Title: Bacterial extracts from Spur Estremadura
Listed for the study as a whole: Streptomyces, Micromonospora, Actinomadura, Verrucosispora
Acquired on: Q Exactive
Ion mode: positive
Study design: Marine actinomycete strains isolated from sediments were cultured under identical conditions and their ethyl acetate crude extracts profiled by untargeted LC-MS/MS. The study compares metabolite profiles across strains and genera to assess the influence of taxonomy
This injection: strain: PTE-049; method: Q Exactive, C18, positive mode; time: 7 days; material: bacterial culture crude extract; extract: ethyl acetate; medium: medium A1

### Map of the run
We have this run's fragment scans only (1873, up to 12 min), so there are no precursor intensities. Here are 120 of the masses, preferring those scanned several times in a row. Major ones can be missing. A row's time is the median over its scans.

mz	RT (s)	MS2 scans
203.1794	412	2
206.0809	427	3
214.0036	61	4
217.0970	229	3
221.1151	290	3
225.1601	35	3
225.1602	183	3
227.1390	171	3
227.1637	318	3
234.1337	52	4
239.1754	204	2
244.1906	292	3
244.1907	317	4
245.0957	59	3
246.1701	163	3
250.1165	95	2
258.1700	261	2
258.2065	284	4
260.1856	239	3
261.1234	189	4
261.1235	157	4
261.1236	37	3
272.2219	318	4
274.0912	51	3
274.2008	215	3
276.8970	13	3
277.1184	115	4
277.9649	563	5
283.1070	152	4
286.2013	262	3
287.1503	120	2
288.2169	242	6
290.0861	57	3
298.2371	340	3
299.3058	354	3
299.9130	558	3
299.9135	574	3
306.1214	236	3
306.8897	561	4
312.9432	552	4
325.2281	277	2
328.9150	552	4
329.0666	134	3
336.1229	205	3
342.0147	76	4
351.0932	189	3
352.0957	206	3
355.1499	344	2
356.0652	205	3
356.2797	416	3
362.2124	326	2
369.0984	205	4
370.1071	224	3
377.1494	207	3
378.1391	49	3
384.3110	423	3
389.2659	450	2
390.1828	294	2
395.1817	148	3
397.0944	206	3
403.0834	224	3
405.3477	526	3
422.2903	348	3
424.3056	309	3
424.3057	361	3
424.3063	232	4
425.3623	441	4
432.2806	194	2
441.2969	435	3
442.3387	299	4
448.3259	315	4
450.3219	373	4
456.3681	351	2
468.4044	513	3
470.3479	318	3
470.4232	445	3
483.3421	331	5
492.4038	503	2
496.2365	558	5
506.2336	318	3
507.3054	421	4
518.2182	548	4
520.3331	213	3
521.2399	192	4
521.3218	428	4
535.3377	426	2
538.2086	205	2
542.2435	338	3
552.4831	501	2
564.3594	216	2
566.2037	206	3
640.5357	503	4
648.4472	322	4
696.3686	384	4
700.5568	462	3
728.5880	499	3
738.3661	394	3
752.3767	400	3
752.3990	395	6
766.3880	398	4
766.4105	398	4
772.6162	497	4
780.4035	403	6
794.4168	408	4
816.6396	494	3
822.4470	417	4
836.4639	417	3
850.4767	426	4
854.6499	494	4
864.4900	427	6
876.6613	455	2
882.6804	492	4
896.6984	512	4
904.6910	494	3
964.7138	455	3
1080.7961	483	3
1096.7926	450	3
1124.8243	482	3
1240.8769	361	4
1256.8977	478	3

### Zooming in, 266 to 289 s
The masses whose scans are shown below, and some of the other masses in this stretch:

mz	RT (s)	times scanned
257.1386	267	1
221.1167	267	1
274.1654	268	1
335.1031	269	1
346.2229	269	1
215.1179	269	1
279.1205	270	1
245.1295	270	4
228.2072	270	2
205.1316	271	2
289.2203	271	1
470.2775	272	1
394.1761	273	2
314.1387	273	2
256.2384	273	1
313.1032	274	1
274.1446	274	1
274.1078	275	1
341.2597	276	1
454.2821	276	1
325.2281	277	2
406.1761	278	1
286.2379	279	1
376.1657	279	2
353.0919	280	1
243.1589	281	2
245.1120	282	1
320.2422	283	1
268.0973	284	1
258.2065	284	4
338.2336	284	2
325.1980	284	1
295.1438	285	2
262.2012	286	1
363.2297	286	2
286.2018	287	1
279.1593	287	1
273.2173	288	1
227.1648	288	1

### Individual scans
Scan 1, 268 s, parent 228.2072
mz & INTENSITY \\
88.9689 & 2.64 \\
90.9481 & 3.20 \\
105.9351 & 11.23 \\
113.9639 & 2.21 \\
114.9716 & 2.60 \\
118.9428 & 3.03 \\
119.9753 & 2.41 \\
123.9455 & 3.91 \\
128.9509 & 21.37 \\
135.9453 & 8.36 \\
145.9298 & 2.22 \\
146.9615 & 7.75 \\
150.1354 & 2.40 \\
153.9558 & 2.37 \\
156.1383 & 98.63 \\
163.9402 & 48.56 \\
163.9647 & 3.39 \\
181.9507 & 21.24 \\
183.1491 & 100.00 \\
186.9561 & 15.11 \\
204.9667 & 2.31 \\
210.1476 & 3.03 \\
Reads as inorganic or metal-containing ion. A better scan would help confirm this.

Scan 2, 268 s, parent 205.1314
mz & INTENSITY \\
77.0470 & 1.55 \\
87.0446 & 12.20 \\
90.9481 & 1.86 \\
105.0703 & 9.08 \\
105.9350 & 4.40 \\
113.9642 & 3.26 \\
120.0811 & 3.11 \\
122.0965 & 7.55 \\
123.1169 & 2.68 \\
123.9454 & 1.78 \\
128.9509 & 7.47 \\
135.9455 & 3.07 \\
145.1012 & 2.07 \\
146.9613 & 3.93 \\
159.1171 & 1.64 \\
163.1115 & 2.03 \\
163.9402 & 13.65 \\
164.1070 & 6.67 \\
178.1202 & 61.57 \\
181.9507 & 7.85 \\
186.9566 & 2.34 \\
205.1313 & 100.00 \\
Reads as inorganic or metal-containing ion. A better scan would help confirm this.

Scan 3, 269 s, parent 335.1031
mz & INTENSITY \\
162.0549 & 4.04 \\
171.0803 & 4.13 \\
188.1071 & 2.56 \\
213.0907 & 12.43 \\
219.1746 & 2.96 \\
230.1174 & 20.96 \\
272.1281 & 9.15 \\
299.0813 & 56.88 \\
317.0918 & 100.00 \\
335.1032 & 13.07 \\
Tentative composition C19H15N2O4+.
Peak assignments: 335.1032 = C19H15N2O4+ (precursor); 317.0918 = C19H13N2O3+ (loss of H2O); 299.0813 = C19H11N2O2+ (loss of 2 H2O); 171.0803 = C12H11O+; 162.0549 = C9H8NO2+

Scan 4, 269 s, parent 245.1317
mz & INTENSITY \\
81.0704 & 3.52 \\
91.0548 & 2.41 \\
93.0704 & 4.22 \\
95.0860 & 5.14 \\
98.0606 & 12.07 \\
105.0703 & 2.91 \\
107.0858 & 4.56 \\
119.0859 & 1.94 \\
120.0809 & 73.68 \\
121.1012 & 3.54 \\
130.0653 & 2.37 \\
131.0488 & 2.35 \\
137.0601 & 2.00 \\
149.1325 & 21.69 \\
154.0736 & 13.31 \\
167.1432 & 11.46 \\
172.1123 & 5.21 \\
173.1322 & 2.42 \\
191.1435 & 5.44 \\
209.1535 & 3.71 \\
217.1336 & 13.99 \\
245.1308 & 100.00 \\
Candidate ion formulas, none certain: C11H21N2O2S+, score 0.77. If C11H21N2O2S+: fragments: 167.1432 C11H19O+, 149.1325 C11H17+, 121.1012 C9H13+, 120.0809 C8H10N+, 107.0858 C8H11+, 98.0606 C5H8NO+, 95.0860 C7H11+, 93.0704 C7H9+, 81.0704 C6H9+.

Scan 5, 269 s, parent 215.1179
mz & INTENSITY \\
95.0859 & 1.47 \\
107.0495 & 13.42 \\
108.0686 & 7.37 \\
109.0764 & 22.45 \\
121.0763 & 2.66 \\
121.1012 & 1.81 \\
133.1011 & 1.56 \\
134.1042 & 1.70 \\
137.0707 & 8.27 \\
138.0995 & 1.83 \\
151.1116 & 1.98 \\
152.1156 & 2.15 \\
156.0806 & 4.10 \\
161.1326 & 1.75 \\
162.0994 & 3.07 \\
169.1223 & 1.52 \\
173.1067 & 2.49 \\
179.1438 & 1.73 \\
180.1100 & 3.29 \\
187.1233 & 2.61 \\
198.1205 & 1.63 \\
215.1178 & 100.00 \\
Likely formula C13H14N2O ([M+H]+, ion C13H15N2O+).
Peak assignments: 215.1178 = C13H15N2O+ (precursor); 187.1233 = C12H15N2+ (loss of CO); 173.1067 = C11H13N2+ (loss of C2H2O); 156.0806 = C11H10N+ (loss of C2H5NO); 137.0707 = C7H9N2O+ (loss of C6H6); 133.1011 = C10H13+ (loss of C3H2N2O); 121.1012 = C9H13+ (loss of C4H2N2O); 121.0763 = C7H9N2+ (loss of C6H6O); 109.0764 = C6H9N2+; 108.0686 = C6H8N2+•; 107.0495 = C7H7O+; 95.0859 = C7H11+
Candidates for C13H14N2O [M+H]+, with the chance of each: 2-[(4-aminoanilino)methyl]phenol, Nc1ccc(NCc2ccccc2O)cc1 (0.26); not listed (0.74)

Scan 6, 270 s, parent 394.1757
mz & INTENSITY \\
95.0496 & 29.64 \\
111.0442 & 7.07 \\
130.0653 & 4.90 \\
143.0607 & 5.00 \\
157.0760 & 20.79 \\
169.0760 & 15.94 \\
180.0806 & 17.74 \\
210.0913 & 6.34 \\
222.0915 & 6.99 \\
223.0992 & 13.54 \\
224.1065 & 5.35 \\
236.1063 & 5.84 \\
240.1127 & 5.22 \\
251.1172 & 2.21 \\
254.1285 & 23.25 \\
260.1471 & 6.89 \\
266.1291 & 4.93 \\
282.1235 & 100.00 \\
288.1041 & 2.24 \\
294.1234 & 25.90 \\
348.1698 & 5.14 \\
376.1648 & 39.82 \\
Likely formula C22H23N3O4 ([M+H]+, ion C22H24N3O4+).
Peak assignments: 376.1648 = C22H22N3O3+ (loss of H2O); 348.1698 = C21H22N3O2+ (loss of CH2O2); 294.1234 = C17H16N3O2+; 282.1235 = C16H16N3O2+; 266.1291 = C16H16N3O+; 254.1285 = C15H16N3O+; 240.1127 = C14H14N3O+; 236.1063 = C16H14NO+; 224.1065 = C15H14NO+; 223.0992 = C15H13NO+•; 222.0915 = C15H12NO+; 210.0913 = C14H12NO+; 180.0806 = C13H10N+; 169.0760 = C11H9N2+; 157.0760 = C10H9N2+; 143.0607 = C9H7N2+; 130.0653 = C9H8N+; 111.0442 = C6H7O2+; 95.0496 = C6H7O+

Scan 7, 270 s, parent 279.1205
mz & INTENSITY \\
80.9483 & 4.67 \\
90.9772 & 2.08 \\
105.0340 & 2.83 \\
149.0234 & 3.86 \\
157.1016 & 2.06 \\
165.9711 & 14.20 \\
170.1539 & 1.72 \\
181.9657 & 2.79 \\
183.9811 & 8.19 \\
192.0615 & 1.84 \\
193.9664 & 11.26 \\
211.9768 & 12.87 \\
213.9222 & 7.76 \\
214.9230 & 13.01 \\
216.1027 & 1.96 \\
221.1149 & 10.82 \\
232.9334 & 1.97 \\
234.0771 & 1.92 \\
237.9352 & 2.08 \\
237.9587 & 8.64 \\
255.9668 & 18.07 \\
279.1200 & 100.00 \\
Ion formula C13H20NaO5+; adduct and structure open. This ion alone may not settle the call.

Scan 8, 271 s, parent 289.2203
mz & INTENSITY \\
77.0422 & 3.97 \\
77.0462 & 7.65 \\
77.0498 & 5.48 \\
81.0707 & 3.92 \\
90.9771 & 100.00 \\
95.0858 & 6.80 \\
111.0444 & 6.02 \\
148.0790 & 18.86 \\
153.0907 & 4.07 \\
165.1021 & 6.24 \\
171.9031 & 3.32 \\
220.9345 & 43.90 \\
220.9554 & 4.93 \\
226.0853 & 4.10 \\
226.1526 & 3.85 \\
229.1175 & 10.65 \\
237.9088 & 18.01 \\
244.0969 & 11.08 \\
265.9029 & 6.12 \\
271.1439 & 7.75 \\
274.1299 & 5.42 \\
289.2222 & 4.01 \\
Unassigned.

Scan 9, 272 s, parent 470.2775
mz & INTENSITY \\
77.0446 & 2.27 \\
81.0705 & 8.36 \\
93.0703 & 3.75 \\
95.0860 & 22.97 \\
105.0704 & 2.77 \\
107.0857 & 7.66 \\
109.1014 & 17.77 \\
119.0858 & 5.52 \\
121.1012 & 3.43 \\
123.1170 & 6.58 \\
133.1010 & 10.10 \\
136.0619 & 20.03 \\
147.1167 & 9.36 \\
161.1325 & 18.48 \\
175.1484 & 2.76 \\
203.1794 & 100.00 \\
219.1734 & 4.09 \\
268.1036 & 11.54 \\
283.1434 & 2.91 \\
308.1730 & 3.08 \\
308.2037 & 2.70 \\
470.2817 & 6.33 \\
By mass alone: 161.1325 C12H17+, 147.1167 C11H15+, 136.0619 C5H6N5+, 133.1010 C10H13+, 123.1170 C9H15+, 119.0858 C9H11+, 109.1014 C8H13+, 107.0857 C8H11+, 95.0860 C7H11+, 81.0705 C6H9+. Possible markers: 136.0619 (protonated adenine).

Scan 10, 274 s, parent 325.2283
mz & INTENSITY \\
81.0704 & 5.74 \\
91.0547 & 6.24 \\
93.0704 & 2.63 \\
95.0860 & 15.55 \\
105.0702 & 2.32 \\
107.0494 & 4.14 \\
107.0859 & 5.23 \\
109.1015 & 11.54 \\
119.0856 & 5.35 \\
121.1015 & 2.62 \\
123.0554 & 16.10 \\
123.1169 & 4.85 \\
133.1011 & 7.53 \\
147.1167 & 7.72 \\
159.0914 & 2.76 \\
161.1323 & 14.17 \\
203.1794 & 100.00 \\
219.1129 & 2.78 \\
Tentative composition C21H29N2O+.
Peak assignments: 203.1794 = C15H23+; 161.1323 = C12H17+; 147.1167 = C11H15+; 133.1011 = C10H13+; 123.1169 = C9H15+; 123.0554 = C6H7N2O+; 119.0856 = C9H11+; 109.1015 = C8H13+; 107.0859 = C8H11+; 107.0494 = C7H7O+; 95.0860 = C7H11+; 91.0547 = C7H7+; 81.0704 = C6H9+

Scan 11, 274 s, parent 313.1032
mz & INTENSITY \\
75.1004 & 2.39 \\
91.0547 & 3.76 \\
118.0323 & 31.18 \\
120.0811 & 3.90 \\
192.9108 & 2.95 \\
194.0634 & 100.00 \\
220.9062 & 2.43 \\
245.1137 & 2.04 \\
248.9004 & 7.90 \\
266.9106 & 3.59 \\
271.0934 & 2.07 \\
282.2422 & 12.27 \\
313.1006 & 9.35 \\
Tentative composition C14H21N2O2S2+.
Peak assignments: 313.1006 = C14H21N2O2S2+ (precursor); 194.0634 = C10H12NOS+; 118.0323 = C4H8NOS+

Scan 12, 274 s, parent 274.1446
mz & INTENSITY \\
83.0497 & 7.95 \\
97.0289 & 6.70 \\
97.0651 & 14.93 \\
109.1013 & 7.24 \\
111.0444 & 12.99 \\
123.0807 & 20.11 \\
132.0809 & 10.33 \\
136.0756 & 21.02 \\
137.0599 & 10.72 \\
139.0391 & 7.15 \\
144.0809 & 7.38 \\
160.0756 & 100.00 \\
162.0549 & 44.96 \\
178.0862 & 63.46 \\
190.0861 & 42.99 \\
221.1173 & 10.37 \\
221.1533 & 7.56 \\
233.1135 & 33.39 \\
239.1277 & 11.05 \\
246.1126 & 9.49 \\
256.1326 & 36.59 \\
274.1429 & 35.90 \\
Likely formula C16H19NO3 ([M+H]+, ion C16H20NO3+).
Peak assignments: 274.1429 = C16H20NO3+ (precursor); 256.1326 = C16H18NO2+ (loss of H2O); 246.1126 = C14H16NO3+ (loss of C2H4); 221.1173 = C13H17O3+ (loss of C3H3N); 190.0861 = C11H12NO2+ (loss of C5H8O); 178.0862 = C10H12NO2+ (loss of C6H8O); 162.0549 = C9H8NO2+; 160.0756 = C10H10NO+; 144.0809 = C10H10N+; 139.0391 = C7H7O3+; 137.0599 = C8H9O2+; 136.0756 = C8H10NO+; 132.0809 = C9H10N+; 123.0807 = C8H11O+; 111.0444 = C6H7O2+; 109.1013 = C8H13+; 97.0651 = C6H9O+; 97.0289 = C5H5O2+; 83.0497 = C5H7O+

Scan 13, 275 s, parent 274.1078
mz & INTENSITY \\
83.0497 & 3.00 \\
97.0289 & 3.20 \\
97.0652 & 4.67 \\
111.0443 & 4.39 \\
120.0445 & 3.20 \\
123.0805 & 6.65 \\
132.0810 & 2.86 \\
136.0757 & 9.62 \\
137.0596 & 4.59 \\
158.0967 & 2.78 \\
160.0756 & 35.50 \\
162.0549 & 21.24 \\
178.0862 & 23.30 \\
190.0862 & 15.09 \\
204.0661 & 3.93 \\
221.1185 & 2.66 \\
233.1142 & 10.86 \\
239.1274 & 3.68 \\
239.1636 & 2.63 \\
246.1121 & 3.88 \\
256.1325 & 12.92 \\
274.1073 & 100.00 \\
Tentative composition C15H16NO4+.
Peak assignments: 274.1073 = C15H16NO4+ (precursor); 246.1121 = C14H16NO3+ (loss of CO); 204.0661 = C11H10NO3+ (loss of C4H6O); 190.0862 = C11H12NO2+ (loss of C4H4O2); 178.0862 = C10H12NO2+ (loss of C5H4O2); 162.0549 = C9H8NO2+; 160.0756 = C10H10NO+; 158.0967 = C11H12N+; 137.0596 = C8H9O2+; 136.0757 = C8H10NO+; 132.0810 = C9H10N+; 123.0805 = C8H11O+; 120.0445 = C7H6NO+; 111.0443 = C6H7O2+; 97.0652 = C6H9O+; 97.0289 = C5H5O2+; 83.0497 = C5H7O+

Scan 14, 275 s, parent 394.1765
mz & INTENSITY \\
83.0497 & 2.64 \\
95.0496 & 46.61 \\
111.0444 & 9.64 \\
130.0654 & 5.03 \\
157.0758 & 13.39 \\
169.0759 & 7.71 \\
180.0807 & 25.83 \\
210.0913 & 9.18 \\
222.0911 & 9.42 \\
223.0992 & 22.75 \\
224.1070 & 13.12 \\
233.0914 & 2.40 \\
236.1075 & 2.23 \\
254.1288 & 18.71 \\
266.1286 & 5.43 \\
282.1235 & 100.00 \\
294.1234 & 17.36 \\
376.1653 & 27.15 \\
Likely formula C22H23N3O4 ([M+H]+, ion C22H24N3O4+).
Peak assignments: 376.1653 = C22H22N3O3+ (loss of H2O); 294.1234 = C17H16N3O2+; 282.1235 = C16H16N3O2+; 266.1286 = C16H16N3O+; 254.1288 = C15H16N3O+; 224.1070 = C15H14NO+; 223.0992 = C15H13NO+•; 222.0911 = C15H12NO+; 210.0913 = C14H12NO+; 180.0807 = C13H10N+; 169.0759 = C11H9N2+; 157.0758 = C10H9N2+; 130.0654 = C9H8N+; 111.0444 = C6H7O2+; 95.0496 = C6H7O+

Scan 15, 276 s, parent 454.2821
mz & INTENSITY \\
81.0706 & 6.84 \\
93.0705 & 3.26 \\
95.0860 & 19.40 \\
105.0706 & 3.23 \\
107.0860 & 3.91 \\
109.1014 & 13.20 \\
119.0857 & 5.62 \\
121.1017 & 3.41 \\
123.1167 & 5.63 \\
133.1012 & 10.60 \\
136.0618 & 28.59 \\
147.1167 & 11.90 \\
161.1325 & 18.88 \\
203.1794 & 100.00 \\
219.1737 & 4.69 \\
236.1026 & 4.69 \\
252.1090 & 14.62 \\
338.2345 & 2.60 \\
By mass alone: 161.1325 C12H17+, 147.1167 C11H15+, 136.0618 C5H6N5+, 133.1012 C10H13+, 123.1167 C9H15+, 119.0857 C9H11+, 109.1014 C8H13+, 95.0860 C7H11+, 81.0706 C6H9+. Possible markers: 136.0618 (protonated adenine).

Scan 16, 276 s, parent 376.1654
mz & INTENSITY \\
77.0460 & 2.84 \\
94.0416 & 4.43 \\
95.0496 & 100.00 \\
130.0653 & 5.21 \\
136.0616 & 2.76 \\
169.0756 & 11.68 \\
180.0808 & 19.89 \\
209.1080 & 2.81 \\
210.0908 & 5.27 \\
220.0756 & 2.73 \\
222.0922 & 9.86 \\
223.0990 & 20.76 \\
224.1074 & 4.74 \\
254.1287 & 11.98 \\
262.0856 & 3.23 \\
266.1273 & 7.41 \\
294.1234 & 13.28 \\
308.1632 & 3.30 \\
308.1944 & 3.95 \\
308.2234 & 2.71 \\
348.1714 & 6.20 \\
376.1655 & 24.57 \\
Ion formula C22H22N3O3+; adduct and structure open. This ion alone may not settle the call.
Peak assignments: 376.1655 = C22H22N3O3+ (precursor); 348.1714 = C21H22N3O2+ (loss of CO); 294.1234 = C17H16N3O2+ (loss of C5H6O); 254.1287 = C15H16N3O+; 224.1074 = C15H14NO+; 223.0990 = C15H13NO+•; 222.0922 = C15H12NO+; 210.0908 = C14H12NO+; 180.0808 = C13H10N+; 169.0756 = C11H9N2+; 130.0653 = C9H8N+; 95.0496 = C6H7O+

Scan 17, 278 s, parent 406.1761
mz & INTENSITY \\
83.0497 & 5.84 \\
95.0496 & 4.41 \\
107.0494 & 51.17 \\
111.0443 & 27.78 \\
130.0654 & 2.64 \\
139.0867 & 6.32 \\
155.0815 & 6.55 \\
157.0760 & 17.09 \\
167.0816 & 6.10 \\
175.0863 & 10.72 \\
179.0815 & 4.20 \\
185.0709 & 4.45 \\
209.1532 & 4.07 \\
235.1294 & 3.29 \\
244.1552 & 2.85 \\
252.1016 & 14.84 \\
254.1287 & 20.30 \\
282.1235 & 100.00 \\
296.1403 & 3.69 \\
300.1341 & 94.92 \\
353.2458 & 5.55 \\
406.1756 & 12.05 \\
Candidate ion formulas, none certain: C23H24N3O4+, score 0.72. The first would be C23H23N3O4 as [M+H]+. If C23H24N3O4+: fragments: 300.1341 C16H18N3O3+, 282.1235 C16H16N3O2+, 254.1287 C15H16N3O+, 252.1016 C16H14NO2+, 185.0709 C11H9N2O+, 179.0815 C9H11N2O2+, 175.0863 C10H11N2O+, 167.0816 C8H11N2O2+, 157.0760 C10H9N2+, 155.0815 C7H11N2O2+, 139.0867 C7H11N2O+, 111.0443 C6H7O2+, 107.0494 C7H7O+, 95.0496 C6H7O+, 83.0497 C5H7O+.

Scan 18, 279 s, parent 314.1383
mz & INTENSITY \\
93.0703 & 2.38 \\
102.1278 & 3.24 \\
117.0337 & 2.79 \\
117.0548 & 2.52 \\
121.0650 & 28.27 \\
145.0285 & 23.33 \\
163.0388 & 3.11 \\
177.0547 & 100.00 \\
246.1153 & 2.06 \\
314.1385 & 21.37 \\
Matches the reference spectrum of feruloyltyramine. Formula C18H19NO4, ion [M+H]+, structure c1c(C=CC(=O)NCCc2ccc(O)cc2)ccc(O)c1OC. Compound class: Phenols.
Peak assignments: 314.1385 = C18H20NO4+ (precursor); 177.0547 = C10H9O3+ feruloyl acylium; 145.0285 = C9H5O2+; 121.0650 = C8H9O+ (*CCc1ccc(O)cc1); 117.0337 = C8H5O+; 93.0703 = C7H9+

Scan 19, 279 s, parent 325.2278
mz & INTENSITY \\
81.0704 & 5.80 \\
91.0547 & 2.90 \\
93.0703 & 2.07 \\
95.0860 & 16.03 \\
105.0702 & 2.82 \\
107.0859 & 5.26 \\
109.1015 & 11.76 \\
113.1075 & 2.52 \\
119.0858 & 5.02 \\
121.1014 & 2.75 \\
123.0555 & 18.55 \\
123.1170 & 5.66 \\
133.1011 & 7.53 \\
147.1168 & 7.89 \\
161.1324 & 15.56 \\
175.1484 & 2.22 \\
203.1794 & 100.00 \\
Tentative composition C21H29N2O+.
Peak assignments: 203.1794 = C15H23+; 161.1324 = C12H17+; 147.1168 = C11H15+; 133.1011 = C10H13+; 123.1170 = C9H15+; 123.0555 = C6H7N2O+; 119.0858 = C9H11+; 109.1015 = C8H13+; 107.0859 = C8H11+; 95.0860 = C7H11+; 81.0704 = C6H9+

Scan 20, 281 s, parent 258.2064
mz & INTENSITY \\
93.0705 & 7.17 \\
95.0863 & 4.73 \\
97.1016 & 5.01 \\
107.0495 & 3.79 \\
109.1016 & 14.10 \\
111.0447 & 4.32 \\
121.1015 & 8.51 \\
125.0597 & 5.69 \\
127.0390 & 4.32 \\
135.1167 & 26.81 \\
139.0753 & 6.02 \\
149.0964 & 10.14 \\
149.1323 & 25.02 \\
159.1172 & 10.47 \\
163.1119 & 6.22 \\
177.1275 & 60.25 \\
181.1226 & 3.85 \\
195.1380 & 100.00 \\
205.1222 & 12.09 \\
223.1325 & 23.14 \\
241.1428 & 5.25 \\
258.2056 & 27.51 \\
Ion formula C14H28NO3+; adduct and structure open.
Peak assignments: 258.2056 = C14H28NO3+ (precursor); 195.1380 = C12H19O2+; 177.1275 = C12H17O+; 163.1119 = C11H15O+; 159.1172 = C12H15+; 149.1323 = C11H17+; 139.0753 = C8H11O2+; 135.1167 = C10H15+; 127.0390 = C6H7O3+; 125.0597 = C7H9O2+; 121.1015 = C9H13+; 111.0447 = C6H7O2+; 109.1016 = C8H13+; 97.1016 = C7H13+; 95.0863 = C7H11+; 93.0705 = C7H9+

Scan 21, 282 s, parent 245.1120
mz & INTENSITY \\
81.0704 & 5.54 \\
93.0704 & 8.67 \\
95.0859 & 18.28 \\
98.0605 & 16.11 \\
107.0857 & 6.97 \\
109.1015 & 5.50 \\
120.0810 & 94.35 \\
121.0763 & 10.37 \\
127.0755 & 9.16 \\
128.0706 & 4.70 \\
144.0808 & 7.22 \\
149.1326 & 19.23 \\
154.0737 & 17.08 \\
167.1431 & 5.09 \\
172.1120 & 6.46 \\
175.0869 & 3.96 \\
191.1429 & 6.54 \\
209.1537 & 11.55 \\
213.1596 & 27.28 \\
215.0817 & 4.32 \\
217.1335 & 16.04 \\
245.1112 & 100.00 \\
By mass alone: 172.1120 C12H14N+, 144.0808 C10H10N+, 127.0755 C7H11O2+, 121.0763 C7H9N2+, 120.0810 C8H10N+, 107.0857 C8H11+, 98.0605 C5H8NO+, 93.0704 C7H9+, 81.0704 C6H9+. Possible markers: 120.0810 (phenylalanine immonium).

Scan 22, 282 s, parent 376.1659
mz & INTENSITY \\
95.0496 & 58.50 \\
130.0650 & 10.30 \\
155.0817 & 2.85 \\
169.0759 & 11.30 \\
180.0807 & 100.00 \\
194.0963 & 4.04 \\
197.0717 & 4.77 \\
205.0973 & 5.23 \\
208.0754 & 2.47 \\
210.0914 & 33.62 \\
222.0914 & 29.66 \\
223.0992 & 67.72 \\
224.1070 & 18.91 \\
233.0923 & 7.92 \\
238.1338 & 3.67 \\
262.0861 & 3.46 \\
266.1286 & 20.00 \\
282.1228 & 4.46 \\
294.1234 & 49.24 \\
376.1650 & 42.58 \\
Tentative composition C22H22N3O3+. This ion alone may not settle the call.
Peak assignments: 376.1650 = C22H22N3O3+ (precursor); 294.1234 = C17H16N3O2+ (loss of C5H6O); 282.1228 = C16H16N3O2+ (loss of C6H6O); 266.1286 = C16H16N3O+; 233.0923 = C12H13N2O3+; 224.1070 = C15H14NO+; 223.0992 = C15H13NO+•; 222.0914 = C15H12NO+; 210.0914 = C14H12NO+; 205.0973 = C11H13N2O2+; 197.0717 = C12H9N2O+; 194.0963 = C14H12N+; 180.0807 = C13H10N+; 169.0759 = C11H9N2+; 130.0650 = C9H8N+; 95.0496 = C6H7O+

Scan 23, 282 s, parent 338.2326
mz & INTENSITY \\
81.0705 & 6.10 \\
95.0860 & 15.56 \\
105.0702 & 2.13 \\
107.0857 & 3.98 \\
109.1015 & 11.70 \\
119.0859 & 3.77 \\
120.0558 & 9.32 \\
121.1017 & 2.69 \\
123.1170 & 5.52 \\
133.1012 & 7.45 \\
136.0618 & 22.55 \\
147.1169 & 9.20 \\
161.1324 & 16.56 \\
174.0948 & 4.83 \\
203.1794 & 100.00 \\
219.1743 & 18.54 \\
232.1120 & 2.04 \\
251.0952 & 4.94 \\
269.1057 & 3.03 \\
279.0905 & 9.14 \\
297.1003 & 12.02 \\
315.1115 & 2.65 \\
Candidate ion formulas, none certain: C19H32NO4+, score 0.62. If C19H32NO4+: fragments: 219.1743 C15H23O+, 203.1794 C15H23+, 161.1324 C12H17+, 147.1169 C11H15+, 133.1012 C10H13+, 123.1170 C9H15+, 109.1015 C8H13+, 95.0860 C7H11+, 81.0705 C6H9+.

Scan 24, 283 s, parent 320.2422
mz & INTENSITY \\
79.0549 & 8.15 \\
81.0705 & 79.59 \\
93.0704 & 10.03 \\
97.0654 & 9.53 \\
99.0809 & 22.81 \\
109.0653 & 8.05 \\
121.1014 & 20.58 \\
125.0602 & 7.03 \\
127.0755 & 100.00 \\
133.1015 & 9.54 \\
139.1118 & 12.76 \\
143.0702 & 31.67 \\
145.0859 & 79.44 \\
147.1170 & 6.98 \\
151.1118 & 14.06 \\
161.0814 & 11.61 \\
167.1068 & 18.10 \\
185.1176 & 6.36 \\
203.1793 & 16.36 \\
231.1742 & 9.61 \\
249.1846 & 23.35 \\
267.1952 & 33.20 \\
A weak lead: FA 16:1;O3, C16H30O5, [M+NH4]+.
Peak assignments: 267.1952 = C16H27O3+ (loss of 2 H2O + NH3); 249.1846 = C16H25O2+; 231.1742 = C16H23O+; 203.1793 = C15H23+; 167.1068 = C10H15O2+; 161.0814 = C7H13O4+; 151.1118 = C10H15O+; 147.1170 = C11H15+; 145.0859 = C7H13O3+; 143.0702 = C7H11O3+; 139.1118 = C9H15O+; 133.1015 = C10H13+; 127.0755 = C7H11O2+; 125.0602 = C7H9O2+; 121.1014 = C9H13+; 109.0653 = C7H9O+; 99.0809 = C6H11O+; 97.0654 = C6H9O+; 93.0704 = C7H9+; 81.0705 = C6H9+; 79.0549 = C6H7+

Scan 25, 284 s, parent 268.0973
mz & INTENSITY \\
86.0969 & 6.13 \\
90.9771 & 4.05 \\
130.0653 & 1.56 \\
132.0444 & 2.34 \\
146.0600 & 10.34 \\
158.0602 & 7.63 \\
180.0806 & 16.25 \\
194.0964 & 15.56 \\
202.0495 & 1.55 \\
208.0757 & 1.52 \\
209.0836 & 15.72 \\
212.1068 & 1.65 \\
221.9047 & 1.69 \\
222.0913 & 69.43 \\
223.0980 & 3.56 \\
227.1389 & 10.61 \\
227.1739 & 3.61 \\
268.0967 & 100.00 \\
Ion formula C16H14NO3+; adduct and structure open.
Peak assignments: 268.0967 = C16H14NO3+ (precursor); 222.0913 = C15H12NO+ (loss of CH2O2); 209.0836 = C14H11NO+•; 194.0964 = C14H12N+ (loss of C2H2O3); 180.0806 = C13H10N+ (loss of C3H4O3); 158.0602 = C10H8NO+; 146.0600 = C9H8NO+

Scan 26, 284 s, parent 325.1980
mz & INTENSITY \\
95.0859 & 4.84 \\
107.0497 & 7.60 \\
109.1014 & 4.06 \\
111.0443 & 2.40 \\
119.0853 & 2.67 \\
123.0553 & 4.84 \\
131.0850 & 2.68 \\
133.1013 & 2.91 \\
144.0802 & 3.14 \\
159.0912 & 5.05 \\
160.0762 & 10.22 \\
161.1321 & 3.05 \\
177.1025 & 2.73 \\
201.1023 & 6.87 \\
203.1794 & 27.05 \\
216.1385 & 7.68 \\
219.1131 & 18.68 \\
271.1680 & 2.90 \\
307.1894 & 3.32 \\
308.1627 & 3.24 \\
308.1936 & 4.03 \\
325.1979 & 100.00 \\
Comes out with scan 24, and together they fit one molecule, C16H30O5, as [M+NH4]+ there and [M+Na]+ here. So this ion is probably C16H30NaO5+.

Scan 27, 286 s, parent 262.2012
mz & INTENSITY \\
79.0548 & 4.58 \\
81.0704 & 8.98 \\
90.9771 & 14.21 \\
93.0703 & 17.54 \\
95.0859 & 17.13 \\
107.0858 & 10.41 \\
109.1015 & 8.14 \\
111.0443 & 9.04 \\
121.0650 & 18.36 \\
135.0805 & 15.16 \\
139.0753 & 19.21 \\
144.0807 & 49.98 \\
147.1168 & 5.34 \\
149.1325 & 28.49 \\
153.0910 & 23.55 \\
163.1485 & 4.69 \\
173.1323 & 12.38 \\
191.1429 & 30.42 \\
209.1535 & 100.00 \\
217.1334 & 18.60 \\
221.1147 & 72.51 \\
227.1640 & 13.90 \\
Likely formula C13H24O4 ([M+NH4]+, ion C13H28NO4+).
Peak assignments: 227.1640 = C13H23O3+ (loss of H2O + NH3); 209.1535 = C13H21O2+ (loss of 2 H2O + NH3); 191.1429 = C13H19O+; 173.1323 = C13H17+; 163.1485 = C12H19+; 149.1325 = C11H17+; 147.1168 = C11H15+; 139.0753 = C8H11O2+; 135.0805 = C9H11O+; 121.0650 = C8H9O+; 111.0443 = C6H7O2+; 109.1015 = C8H13+; 107.0858 = C8H11+; 95.0859 = C7H11+; 93.0703 = C7H9+; 81.0704 = C6H9+; 79.0548 = C6H7+

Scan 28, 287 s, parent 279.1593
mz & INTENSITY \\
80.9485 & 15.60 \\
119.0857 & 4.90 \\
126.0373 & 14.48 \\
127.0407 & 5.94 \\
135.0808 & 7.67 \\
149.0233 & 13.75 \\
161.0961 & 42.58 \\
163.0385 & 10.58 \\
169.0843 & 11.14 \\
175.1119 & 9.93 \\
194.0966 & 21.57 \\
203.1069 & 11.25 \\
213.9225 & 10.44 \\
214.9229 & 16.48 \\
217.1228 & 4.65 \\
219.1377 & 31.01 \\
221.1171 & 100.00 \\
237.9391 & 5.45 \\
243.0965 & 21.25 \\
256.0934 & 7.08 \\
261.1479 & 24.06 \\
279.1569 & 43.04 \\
Ion formula C16H23O4+; adduct and structure open.
Peak assignments: 279.1569 = C16H23O4+ (precursor); 261.1479 = C16H21O3+ (loss of H2O); 221.1171 = C13H17O3+ (loss of C3H6O); 219.1377 = C14H19O2+ (loss of C2H4O2); 217.1228 = C14H17O2+ (loss of C2H6O2); 203.1069 = C13H15O2+ (loss of C3H8O2); 175.1119 = C12H15O+; 163.0385 = C9H7O3+; 161.0961 = C11H13O+; 149.0233 = C8H5O3+; 135.0808 = C9H11O+; 119.0857 = C9H11+
Candidates for C16H22O4 [M+H]+, with the chance of each: CC1=CC2CCCC(=O)C23OC2OC(C)(C)OC2C3C1 (0.14); CC1=CC(=O)C2C(CCC3OC4OC(C)(C)OC4C32)C1 (0.06); CC1=CCC2C3OC(C)(C)OC3OC23C(=O)CCCC13 (0.06); not listed (0.74)

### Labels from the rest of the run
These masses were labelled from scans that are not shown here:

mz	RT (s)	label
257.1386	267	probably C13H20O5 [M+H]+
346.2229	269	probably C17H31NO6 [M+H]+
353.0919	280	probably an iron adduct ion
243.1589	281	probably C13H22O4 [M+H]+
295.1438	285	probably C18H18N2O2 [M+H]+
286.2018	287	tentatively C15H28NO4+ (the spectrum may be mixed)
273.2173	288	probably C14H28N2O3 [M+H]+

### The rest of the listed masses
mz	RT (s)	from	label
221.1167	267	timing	probably [M+H-2H2O]+ of the molecule that gives 257.1386 (C13H20O5)
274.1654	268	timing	probably [M+NH4]+ of the molecule that gives 257.1386 (C13H20O5)
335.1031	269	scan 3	tentatively C19H15N2O4+
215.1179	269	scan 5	probably C13H14N2O [M+H]+
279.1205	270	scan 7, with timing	probably [M+Na]+ of the molecule that gives 257.1386 (C13H20O5)
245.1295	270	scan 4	unknown
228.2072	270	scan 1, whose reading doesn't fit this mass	unknown
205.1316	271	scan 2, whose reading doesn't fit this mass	unknown
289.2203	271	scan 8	unknown
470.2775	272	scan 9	unknown
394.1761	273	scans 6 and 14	probably C22H23N3O4 [M+H]+
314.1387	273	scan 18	putatively feruloyltyramine, C18H19NO4 [M+H]+
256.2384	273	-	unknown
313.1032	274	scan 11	tentatively C14H21N2O2S2+
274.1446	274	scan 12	probably C16H19NO3 [M+H]+
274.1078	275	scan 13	tentatively C15H16NO4+
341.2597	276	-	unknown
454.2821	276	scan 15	unknown
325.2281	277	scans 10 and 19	tentatively C21H29N2O+
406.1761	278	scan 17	unknown
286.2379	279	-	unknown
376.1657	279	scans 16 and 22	probably C22H22N3O3+
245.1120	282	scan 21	unknown
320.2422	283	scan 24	tentatively FA 16:1;O3, C16H30O5 [M+NH4]+
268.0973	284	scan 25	C16H14NO3+
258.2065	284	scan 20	C14H28NO3+
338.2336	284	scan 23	unknown
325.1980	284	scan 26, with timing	probably [M+Na]+ of the molecule that gives 320.2422 (tentatively FA 16:1;O3)
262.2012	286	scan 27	probably C13H24O4 [M+NH4]+
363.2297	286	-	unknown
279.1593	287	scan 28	C16H23O4+
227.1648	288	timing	probably [M+H-H2O]+ of the molecule that gives 262.2012 (C13H24O4)

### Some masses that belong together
- At 267 s, 4 masses probably come from one molecule, C13H20O5: 257.1386 [M+H]+, 279.1205 [M+Na]+, 274.1654 [M+NH4]+ and 221.1167 [M+H-2H2O]+.
- At 283 s, 2 masses probably come from one molecule, tentatively FA 16:1;O3 (C16H30O5): 320.2422 [M+NH4]+ and 325.1980 [M+Na]+.
- At 286 s, 2 masses probably come from one molecule, C13H24O4: 262.2012 [M+NH4]+ and 227.1648 [M+H-H2O]+.